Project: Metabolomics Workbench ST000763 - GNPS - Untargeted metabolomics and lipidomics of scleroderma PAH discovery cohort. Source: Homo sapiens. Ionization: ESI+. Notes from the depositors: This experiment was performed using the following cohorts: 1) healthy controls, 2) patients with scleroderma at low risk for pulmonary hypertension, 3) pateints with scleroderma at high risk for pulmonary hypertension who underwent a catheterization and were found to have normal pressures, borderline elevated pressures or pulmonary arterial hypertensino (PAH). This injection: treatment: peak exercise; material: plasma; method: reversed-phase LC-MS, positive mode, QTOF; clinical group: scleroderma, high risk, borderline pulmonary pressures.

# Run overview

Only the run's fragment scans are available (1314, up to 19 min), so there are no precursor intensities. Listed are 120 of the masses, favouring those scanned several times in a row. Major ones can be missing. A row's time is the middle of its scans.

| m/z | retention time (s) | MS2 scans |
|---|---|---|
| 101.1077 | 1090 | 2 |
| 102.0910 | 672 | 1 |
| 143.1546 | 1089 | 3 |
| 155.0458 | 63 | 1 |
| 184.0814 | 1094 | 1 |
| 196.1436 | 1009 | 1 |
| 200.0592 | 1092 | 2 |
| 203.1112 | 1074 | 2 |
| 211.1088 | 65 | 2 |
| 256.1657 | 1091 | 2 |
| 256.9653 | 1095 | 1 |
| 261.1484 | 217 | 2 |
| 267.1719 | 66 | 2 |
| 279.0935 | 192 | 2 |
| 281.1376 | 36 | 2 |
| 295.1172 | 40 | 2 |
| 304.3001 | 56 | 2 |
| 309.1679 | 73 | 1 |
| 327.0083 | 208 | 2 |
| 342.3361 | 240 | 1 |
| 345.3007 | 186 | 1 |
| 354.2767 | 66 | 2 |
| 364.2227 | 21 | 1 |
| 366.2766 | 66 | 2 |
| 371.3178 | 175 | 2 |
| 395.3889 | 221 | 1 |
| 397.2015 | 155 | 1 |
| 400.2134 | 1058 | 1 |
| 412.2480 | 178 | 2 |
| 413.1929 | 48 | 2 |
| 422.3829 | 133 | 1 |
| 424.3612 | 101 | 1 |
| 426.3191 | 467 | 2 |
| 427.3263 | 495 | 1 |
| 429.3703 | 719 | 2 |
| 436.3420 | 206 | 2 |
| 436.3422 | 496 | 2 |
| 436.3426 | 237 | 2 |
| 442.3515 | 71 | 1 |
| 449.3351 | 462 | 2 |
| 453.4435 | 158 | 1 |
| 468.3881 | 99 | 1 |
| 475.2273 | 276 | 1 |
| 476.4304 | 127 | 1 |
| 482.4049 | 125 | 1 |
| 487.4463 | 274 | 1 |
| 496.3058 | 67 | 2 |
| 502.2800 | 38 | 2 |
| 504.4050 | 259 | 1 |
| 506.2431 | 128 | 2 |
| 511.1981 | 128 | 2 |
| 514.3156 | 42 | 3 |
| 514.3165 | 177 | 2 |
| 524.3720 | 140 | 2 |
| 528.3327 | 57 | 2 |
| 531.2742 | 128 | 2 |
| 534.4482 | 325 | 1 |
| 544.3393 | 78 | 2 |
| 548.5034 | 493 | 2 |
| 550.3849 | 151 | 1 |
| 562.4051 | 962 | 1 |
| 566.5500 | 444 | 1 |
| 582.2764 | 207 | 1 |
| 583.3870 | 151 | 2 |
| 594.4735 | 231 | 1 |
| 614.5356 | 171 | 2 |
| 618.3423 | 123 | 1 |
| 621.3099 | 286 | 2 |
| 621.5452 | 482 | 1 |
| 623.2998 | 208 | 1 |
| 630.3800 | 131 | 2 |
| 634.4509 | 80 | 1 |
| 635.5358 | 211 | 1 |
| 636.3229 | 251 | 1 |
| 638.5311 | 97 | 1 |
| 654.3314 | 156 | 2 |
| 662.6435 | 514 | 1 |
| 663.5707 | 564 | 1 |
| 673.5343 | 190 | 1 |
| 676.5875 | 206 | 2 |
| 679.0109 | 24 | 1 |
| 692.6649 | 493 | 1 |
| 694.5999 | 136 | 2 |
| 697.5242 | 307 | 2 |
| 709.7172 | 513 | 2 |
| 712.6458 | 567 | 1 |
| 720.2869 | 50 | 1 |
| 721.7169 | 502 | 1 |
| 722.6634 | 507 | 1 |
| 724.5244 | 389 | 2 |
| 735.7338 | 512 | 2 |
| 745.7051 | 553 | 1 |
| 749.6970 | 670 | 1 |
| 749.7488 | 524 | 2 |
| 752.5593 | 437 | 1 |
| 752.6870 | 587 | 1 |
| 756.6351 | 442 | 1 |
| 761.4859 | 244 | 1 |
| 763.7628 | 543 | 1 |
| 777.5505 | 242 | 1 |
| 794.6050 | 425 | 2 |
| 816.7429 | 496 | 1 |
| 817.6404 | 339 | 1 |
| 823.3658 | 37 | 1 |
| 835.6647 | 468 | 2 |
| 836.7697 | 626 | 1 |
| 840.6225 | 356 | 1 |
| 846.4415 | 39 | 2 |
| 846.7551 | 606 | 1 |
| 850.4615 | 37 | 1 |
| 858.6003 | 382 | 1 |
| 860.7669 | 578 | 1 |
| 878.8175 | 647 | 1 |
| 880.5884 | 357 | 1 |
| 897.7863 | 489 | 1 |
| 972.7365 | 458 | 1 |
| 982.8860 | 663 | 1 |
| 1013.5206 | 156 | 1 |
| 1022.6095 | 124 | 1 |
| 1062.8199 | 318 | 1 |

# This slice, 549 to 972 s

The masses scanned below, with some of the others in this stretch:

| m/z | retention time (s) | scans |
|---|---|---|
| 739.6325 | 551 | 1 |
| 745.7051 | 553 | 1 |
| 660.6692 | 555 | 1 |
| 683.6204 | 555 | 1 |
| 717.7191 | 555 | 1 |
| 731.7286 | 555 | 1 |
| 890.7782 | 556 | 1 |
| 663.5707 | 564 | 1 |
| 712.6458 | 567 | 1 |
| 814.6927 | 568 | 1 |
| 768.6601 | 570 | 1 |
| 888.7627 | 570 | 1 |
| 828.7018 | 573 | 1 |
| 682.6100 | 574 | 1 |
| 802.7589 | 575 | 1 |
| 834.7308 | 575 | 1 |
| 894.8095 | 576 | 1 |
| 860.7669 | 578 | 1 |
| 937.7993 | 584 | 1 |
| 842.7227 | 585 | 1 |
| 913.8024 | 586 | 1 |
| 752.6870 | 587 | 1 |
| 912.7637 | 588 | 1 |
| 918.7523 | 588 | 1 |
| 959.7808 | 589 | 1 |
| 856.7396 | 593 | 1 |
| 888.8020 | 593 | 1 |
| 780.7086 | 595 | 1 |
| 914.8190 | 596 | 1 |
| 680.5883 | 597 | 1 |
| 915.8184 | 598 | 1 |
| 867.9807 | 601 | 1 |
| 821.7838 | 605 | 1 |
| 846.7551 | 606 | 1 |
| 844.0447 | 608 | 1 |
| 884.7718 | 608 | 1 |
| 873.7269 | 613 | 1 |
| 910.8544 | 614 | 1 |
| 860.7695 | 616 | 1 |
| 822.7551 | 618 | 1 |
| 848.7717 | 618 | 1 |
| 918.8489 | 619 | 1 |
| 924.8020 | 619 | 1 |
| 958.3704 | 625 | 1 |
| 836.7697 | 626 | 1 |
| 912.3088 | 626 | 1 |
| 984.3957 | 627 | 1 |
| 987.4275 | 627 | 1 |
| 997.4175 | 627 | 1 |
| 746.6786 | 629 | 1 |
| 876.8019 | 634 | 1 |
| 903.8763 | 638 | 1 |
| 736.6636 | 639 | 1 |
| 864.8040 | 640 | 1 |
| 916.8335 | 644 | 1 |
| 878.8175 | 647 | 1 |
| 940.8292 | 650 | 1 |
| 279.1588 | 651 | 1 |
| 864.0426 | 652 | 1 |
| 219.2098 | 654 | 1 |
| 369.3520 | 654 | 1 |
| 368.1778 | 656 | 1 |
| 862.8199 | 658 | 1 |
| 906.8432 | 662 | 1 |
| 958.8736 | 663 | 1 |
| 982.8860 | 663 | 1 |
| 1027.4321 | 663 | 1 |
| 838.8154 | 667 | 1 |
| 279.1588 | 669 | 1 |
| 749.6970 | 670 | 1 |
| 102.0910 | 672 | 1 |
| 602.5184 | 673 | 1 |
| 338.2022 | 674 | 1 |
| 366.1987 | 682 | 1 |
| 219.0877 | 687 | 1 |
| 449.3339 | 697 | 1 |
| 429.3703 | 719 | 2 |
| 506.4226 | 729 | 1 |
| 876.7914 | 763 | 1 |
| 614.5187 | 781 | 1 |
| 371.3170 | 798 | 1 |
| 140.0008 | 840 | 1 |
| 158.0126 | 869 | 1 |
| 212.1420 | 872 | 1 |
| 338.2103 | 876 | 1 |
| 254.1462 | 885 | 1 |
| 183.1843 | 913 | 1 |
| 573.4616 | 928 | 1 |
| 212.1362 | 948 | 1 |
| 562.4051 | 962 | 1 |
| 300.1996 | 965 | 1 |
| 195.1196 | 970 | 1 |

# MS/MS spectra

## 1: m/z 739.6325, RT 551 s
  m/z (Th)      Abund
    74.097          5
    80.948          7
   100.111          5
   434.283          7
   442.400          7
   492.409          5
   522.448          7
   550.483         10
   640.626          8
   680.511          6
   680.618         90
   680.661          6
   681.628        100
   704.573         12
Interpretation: Low-mass fragments fit 100.111 C6H14N+, 74.097 C4H12N+. Formula: undetermined. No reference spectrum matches.

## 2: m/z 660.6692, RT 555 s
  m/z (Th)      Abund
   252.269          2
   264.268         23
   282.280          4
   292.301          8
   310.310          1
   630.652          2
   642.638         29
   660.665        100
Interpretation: ceramide; Cer 44:1;O2; C44H87NO3; [M+H-H2O]+. Sum composition; the individual chains are not resolved.
Annotated peaks:
m/z 252.269 C17H34N+
m/z 264.268 C18H34N+
m/z 282.280 C18H36NO+
m/z 292.301 C20H38N+
m/z 310.310 C20H40NO+
m/z 630.652 C43H84NO+
m/z 660.665 C44H86NO2+ (precursor)

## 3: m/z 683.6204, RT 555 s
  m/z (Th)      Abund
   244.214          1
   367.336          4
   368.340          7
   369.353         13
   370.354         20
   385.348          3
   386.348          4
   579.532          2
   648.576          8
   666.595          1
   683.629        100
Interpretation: Formula candidates: C41H84N2O3P+ 0.13. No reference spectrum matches.

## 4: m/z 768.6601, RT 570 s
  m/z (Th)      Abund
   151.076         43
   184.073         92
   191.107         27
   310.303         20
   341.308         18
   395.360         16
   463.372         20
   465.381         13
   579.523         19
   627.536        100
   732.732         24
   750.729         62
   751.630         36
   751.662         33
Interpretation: Formula: undetermined. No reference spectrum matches.

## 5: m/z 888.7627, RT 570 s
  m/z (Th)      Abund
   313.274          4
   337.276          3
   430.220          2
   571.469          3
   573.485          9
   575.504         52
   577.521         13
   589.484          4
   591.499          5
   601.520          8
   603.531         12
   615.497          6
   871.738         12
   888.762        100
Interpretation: Tentative composition C55H102NO7+. Confidence 0.84. Likely class: Glycerolipids.
Annotated peaks:
m/z 313.274 C19H37O3+
m/z 337.276 C21H37O3+
m/z 571.469 C37H63O4+
m/z 573.485 C37H65O4+
m/z 575.504 C37H67O4+
m/z 577.521 C37H69O4+
m/z 589.484 C37H65O5+
m/z 591.499 C37H67O5+
m/z 601.520 C39H69O4+
m/z 615.497 C39H67O5+
m/z 871.738 C55H99O7+
m/z 888.762 C55H102NO7+ (precursor)

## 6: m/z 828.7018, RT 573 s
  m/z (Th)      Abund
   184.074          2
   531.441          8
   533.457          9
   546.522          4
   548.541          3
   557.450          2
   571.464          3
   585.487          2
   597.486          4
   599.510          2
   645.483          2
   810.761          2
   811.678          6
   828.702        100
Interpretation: Ion formula C52H94NO6+; adduct and structure open. Confidence 0.95. Likely class: Glycerolipids.
Annotated peaks:
m/z 531.441 C34H59O4+
m/z 533.457 C34H61O4+
m/z 546.522 C36H68NO2+
m/z 548.541 C36H70NO2+
m/z 571.464 C36H61NO4+•
m/z 585.487 C38H65O4+
m/z 597.486 C39H65O4+
m/z 811.678 C52H91O6+
m/z 828.702 C52H94NO6+ (precursor)

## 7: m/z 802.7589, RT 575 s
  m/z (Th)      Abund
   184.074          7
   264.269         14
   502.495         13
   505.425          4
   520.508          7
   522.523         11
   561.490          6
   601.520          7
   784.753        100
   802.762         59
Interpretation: [M+H]+ of C52H99NO4; a weak lead is CCCCCCCCC=CCCCCCCCC(=O)OCC(NC(=O)CCCCCCCCCCCCCCC)C(O)C=CCCCCCCCCCCCCC or something close to it. Confidence 0.51.
Annotated peaks:
m/z 264.269 C18H34N+
m/z 505.425 C32H57O4+
m/z 520.508 C34H66NO2+
m/z 522.523 C34H68NO2+
m/z 561.490 C36H65O4+
m/z 784.753 C52H98NO3+
m/z 802.762 C52H100NO4+ (precursor)

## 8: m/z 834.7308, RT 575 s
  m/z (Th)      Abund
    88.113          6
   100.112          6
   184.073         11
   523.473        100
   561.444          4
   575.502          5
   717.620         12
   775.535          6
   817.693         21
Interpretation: Low-mass fragments fit 100.112 C6H14N+, 88.113 C5H14N+. Formula: undetermined. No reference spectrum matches.

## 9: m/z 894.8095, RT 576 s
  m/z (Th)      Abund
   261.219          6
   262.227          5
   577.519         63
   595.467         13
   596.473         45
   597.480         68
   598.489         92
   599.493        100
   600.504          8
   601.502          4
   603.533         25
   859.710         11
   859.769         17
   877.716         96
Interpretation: Tentative composition C55H108NO7+. A better scan would help confirm this.

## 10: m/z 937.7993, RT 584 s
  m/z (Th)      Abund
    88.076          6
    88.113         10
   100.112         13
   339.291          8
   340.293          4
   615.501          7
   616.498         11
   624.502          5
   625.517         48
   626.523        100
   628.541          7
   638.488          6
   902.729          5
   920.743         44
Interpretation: Tentative composition C60H106NO6+. What was isolated is the M+1 isotope of that ion.

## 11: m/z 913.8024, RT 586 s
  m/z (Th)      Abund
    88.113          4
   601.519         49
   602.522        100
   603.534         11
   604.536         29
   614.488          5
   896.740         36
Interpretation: Ion formula C58H106NO6+; adduct and structure open. What was isolated is the M+1 isotope of that ion.

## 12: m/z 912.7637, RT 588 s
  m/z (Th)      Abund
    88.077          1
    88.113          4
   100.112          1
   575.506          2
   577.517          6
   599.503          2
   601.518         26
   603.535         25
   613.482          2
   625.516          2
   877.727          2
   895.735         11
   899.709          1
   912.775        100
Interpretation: Tentative composition C57H102NO7+.
Annotated peaks:
m/z 575.506 C37H67O4+
m/z 577.517 C37H69O4+
m/z 599.503 C39H67O4+
m/z 601.518 C39H69O4+
m/z 603.535 C39H71O4+
m/z 613.482 C39H65O5+
m/z 625.516 C41H69O4+
m/z 877.727 C57H97O6+
m/z 895.735 C57H99O7+
m/z 912.775 C57H102NO7+ (precursor)

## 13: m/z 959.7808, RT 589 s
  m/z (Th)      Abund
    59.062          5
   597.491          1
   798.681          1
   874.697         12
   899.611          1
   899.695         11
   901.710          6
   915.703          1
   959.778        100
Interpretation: Tentative composition C61H103N2O6+. Another ion of the same compound would help confirm this. Confidence 0.62.
Annotated peaks:
m/z 798.681 C54H88NO3+
m/z 874.697 C56H92NO6+
m/z 899.695 C58H93NO6+•
m/z 901.710 C57H93N2O6+
m/z 959.778 C61H103N2O6+ (precursor)

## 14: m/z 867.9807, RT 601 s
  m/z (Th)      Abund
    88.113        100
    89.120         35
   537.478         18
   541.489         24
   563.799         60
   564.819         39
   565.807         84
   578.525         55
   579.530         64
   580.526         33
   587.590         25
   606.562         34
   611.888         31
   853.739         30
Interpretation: Low-mass fragments fit 88.113 C5H14N+. Formula: undetermined. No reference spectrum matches.

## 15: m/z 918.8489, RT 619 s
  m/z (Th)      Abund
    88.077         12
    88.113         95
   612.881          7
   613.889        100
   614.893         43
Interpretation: Tentative composition C58H112NO6+.

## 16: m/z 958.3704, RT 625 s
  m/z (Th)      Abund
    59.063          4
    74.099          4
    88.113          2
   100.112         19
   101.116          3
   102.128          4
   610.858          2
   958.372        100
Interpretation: Low-mass fragments fit 102.128 C6H16N+, 100.112 C6H14N+, 88.113 C5H14N+. Formula: undetermined. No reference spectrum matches.

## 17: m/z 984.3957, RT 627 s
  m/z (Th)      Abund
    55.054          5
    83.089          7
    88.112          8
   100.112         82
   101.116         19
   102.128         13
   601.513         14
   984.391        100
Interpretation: Low-mass fragments fit 102.128 C6H16N+, 100.112 C6H14N+, 88.112 C5H14N+, 55.054 C4H7+. Formula: undetermined. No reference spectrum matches.

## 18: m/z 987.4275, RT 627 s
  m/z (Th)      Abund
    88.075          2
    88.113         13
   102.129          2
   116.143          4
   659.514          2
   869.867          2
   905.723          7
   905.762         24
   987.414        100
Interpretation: Low-mass fragments fit 116.143 C7H18N+, 88.113 C5H14N+, 88.075 C4H10NO+. Formula: undetermined. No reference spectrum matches.

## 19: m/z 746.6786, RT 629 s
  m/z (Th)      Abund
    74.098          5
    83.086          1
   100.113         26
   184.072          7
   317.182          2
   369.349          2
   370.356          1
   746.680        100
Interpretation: Tentative composition C51H88NO2+. Confidence 0.79.
Annotated peaks:
m/z 83.086 C6H11+
m/z 746.680 C51H88NO2+ (precursor)

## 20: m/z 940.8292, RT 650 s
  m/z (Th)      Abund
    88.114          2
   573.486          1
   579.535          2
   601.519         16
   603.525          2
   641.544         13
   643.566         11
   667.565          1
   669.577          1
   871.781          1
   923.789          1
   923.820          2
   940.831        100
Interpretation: Ion formula C60H110NO6+; adduct and structure open. Confidence 0.96. Likely class: Glycerolipids.
Annotated peaks:
m/z 573.486 C37H65O4+
m/z 579.535 C37H71O4+
m/z 601.519 C39H69O4+
m/z 643.566 C42H75O4+
m/z 667.565 C44H75O4+
m/z 871.781 C56H103O6+
m/z 940.831 C60H110NO6+ (precursor)

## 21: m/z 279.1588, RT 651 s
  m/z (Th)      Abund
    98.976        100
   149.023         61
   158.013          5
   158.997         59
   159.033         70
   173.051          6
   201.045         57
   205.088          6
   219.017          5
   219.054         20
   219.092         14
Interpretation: Probably not a sample metabolite as such: calcium adduct ion, CaC10H27N2O4+. Confidence 0.73.

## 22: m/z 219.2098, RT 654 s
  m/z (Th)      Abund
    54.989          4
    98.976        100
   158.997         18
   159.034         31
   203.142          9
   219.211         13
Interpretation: Tentative composition C16H27+. A better scan would help confirm this. Some main peaks are unassigned, so the spectrum may be mixed.

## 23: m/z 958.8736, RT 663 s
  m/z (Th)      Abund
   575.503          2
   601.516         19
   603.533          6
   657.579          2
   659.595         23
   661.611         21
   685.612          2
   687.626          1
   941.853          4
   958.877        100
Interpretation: Tentative composition C61H116NO6+.
Annotated peaks:
m/z 575.503 C37H67O4+
m/z 601.516 C39H69O4+
m/z 603.533 C39H71O4+
m/z 657.579 C43H77O4+
m/z 659.595 C43H79O4+
m/z 661.611 C43H81O4+
m/z 685.612 C45H81O4+
m/z 687.626 C45H83O4+
m/z 941.853 C61H113O6+
m/z 958.877 C61H116NO6+ (precursor)

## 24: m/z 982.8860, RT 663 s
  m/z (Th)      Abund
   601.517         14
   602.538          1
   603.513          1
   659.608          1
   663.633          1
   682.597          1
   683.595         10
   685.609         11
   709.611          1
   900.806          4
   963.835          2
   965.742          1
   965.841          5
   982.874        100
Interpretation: Ion formula C63H116NO6+; adduct and structure open. Confidence 1.00. Likely class: Glycerolipids.
Annotated peaks:
m/z 601.517 C39H69O4+
m/z 602.538 C35H72NO6+
m/z 682.597 C41H80NO6+
m/z 683.595 C45H79O4+
m/z 709.611 C47H81O4+
m/z 900.806 C57H106NO6+
m/z 982.874 C63H116NO6+ (precursor)

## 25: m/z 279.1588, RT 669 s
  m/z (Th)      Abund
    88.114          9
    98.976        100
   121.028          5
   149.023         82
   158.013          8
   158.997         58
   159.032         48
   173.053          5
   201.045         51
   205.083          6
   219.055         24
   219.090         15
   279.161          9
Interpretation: Probably not a sample metabolite as such: calcium adduct ion, CaC10H27N2O4+. Confidence 0.73.

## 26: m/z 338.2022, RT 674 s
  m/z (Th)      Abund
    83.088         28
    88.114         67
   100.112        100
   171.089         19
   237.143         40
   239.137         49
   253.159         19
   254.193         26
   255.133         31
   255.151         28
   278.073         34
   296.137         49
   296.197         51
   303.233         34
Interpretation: Low-mass fragments fit 100.112 C6H14N+. Formula: undetermined. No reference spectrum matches.

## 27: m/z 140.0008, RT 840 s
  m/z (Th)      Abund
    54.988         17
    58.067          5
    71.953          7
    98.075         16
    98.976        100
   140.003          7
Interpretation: Likely inorganic or metal-containing ion. Confidence 0.80.

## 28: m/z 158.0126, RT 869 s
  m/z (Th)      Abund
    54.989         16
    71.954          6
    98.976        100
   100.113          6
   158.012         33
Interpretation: Likely inorganic or metal-containing ion. Confidence 0.80.

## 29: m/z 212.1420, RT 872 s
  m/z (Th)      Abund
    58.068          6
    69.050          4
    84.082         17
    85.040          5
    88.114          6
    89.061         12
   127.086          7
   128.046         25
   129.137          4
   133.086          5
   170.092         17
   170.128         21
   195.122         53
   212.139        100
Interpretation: Low-mass fragments fit 89.061 C4H9O2+, 84.082 C5H10N+. Formula: undetermined. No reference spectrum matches.

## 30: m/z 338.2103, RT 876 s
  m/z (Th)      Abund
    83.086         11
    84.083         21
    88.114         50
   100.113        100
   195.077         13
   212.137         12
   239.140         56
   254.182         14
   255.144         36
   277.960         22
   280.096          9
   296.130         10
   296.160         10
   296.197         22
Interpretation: Low-mass fragments fit 100.113 C6H14N+, 83.086 C6H11+. Formula: undetermined. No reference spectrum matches.

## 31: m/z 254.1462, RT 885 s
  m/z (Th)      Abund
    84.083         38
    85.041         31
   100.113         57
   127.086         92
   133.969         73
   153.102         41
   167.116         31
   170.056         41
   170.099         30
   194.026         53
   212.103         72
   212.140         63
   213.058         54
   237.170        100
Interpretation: Formula: undetermined. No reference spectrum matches.

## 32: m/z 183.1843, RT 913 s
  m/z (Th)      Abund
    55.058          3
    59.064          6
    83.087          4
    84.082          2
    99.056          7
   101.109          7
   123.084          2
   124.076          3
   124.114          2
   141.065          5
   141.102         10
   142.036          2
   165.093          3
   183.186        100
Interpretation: Formula: undetermined. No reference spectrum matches.

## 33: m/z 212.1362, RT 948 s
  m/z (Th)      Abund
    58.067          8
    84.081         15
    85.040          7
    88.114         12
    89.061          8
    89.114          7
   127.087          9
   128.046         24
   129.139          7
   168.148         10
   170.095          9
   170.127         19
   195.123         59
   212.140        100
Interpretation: Precursor loses C2H2O to 170.127. Low-mass fragments fit 129.139 C7H17N2+, 84.081 C5H10N+. Formula: undetermined. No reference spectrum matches.

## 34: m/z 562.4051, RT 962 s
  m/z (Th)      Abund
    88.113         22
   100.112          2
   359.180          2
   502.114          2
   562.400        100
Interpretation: Low-mass fragments fit 100.112 C6H14N+, 88.113 C5H14N+. Formula: undetermined. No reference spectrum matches.

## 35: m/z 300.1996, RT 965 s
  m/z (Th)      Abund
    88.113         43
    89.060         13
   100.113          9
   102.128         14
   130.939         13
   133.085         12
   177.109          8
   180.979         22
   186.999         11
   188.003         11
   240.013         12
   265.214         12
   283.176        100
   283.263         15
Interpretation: Low-mass fragments fit 102.128 C6H16N+, 89.060 C4H9O2+, 88.113 C5H14N+. Formula: undetermined. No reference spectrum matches.

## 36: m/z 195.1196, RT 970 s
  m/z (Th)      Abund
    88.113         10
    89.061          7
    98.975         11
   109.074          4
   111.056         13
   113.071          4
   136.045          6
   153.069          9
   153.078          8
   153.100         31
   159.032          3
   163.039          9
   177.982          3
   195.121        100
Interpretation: Low-mass fragments fit 113.071 C5H9N2O+. Formula: undetermined. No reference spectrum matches.

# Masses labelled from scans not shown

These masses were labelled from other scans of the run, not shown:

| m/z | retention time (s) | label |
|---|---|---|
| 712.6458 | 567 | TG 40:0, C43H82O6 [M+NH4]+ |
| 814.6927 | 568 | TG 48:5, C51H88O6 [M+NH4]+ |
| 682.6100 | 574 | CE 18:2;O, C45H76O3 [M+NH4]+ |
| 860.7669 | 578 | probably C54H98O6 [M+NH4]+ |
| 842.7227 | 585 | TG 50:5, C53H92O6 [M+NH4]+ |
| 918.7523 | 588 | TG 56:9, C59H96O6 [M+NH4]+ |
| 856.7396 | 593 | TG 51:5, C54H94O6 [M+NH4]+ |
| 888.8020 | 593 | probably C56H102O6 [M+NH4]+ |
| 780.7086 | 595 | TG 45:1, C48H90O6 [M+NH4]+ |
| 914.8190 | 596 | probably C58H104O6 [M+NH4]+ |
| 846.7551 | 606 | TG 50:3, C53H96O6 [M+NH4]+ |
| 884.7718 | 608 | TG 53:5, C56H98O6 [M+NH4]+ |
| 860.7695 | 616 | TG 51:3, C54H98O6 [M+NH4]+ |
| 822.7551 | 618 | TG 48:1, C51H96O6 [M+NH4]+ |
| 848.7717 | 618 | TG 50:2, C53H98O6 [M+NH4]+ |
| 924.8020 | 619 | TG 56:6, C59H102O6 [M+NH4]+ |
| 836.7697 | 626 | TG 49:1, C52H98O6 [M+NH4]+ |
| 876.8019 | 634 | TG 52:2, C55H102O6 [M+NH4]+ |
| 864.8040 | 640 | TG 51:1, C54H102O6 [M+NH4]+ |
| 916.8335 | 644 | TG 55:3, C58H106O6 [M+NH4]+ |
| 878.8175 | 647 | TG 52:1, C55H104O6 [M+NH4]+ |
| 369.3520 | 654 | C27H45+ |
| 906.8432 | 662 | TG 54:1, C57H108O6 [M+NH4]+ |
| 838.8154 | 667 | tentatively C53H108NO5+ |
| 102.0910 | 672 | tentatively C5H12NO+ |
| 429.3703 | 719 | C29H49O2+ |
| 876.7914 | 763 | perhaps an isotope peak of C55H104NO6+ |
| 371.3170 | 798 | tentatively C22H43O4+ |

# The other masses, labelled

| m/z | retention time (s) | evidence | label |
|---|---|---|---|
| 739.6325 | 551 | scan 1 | unknown |
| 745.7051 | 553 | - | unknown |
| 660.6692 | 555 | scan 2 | Cer 44:1;O2, C44H87NO3 [M+H-H2O]+ |
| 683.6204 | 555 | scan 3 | unknown |
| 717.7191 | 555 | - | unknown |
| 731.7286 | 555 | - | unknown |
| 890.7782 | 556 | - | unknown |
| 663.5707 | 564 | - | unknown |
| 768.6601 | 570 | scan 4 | unknown |
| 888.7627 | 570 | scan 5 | tentatively C55H102NO7+ |
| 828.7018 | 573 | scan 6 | C52H94NO6+ |
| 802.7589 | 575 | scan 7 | tentatively CCCCCCCCC=CCCCCCCCC(=O)OCC(NC(=O)CCCCCCCCCCCCCCC)C(O)C=CCCCCCCCCCCCCC or an isomer, C52H99NO4 [M+H]+ |
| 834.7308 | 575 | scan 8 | unknown |
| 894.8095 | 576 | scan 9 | tentatively C55H108NO7+ |
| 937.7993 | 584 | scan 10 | perhaps an isotope peak of C60H106NO6+ |
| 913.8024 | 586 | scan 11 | perhaps an isotope peak of C58H106NO6+ |
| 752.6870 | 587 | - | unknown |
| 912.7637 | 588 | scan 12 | tentatively C57H102NO7+ |
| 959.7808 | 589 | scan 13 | tentatively C61H103N2O6+ |
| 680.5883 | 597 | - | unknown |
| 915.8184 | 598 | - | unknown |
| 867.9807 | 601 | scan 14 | unknown |
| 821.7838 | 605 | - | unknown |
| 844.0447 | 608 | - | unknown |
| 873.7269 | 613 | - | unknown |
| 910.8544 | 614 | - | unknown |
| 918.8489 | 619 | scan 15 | tentatively C58H112NO6+ |
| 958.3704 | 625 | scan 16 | unknown |
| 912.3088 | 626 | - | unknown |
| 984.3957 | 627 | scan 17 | unknown |
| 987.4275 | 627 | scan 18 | unknown |
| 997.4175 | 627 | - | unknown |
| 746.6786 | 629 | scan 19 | tentatively C51H88NO2+ |
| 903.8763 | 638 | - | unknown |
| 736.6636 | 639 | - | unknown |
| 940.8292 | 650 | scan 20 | C60H110NO6+ |
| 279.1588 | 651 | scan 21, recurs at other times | probably a calcium adduct ion (perhaps background, or a peak's tail) |
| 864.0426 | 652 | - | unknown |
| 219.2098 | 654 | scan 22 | tentatively C16H27+ (the spectrum may be mixed) |
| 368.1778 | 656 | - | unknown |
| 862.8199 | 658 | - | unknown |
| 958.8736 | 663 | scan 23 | tentatively C61H116NO6+ |
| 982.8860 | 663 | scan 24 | C63H116NO6+ |
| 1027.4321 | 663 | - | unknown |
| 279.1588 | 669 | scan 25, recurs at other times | probably a calcium adduct ion (perhaps background, or a peak's tail) |
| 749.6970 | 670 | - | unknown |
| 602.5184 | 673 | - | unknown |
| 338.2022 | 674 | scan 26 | unknown |
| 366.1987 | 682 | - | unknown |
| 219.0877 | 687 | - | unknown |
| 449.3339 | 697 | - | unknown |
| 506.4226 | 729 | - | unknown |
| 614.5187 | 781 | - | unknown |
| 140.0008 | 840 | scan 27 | probably an inorganic or metal-containing ion |
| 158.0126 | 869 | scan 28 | probably an inorganic or metal-containing ion |
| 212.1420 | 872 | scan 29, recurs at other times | unknown (perhaps background, or a peak's tail) |
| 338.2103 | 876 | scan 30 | unknown |
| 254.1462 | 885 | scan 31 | unknown |
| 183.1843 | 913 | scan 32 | unknown |
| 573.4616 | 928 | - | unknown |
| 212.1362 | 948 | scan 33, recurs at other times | unknown (perhaps background, or a peak's tail) |
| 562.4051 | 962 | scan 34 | unknown |
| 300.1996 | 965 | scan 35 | unknown |
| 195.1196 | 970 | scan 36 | unknown |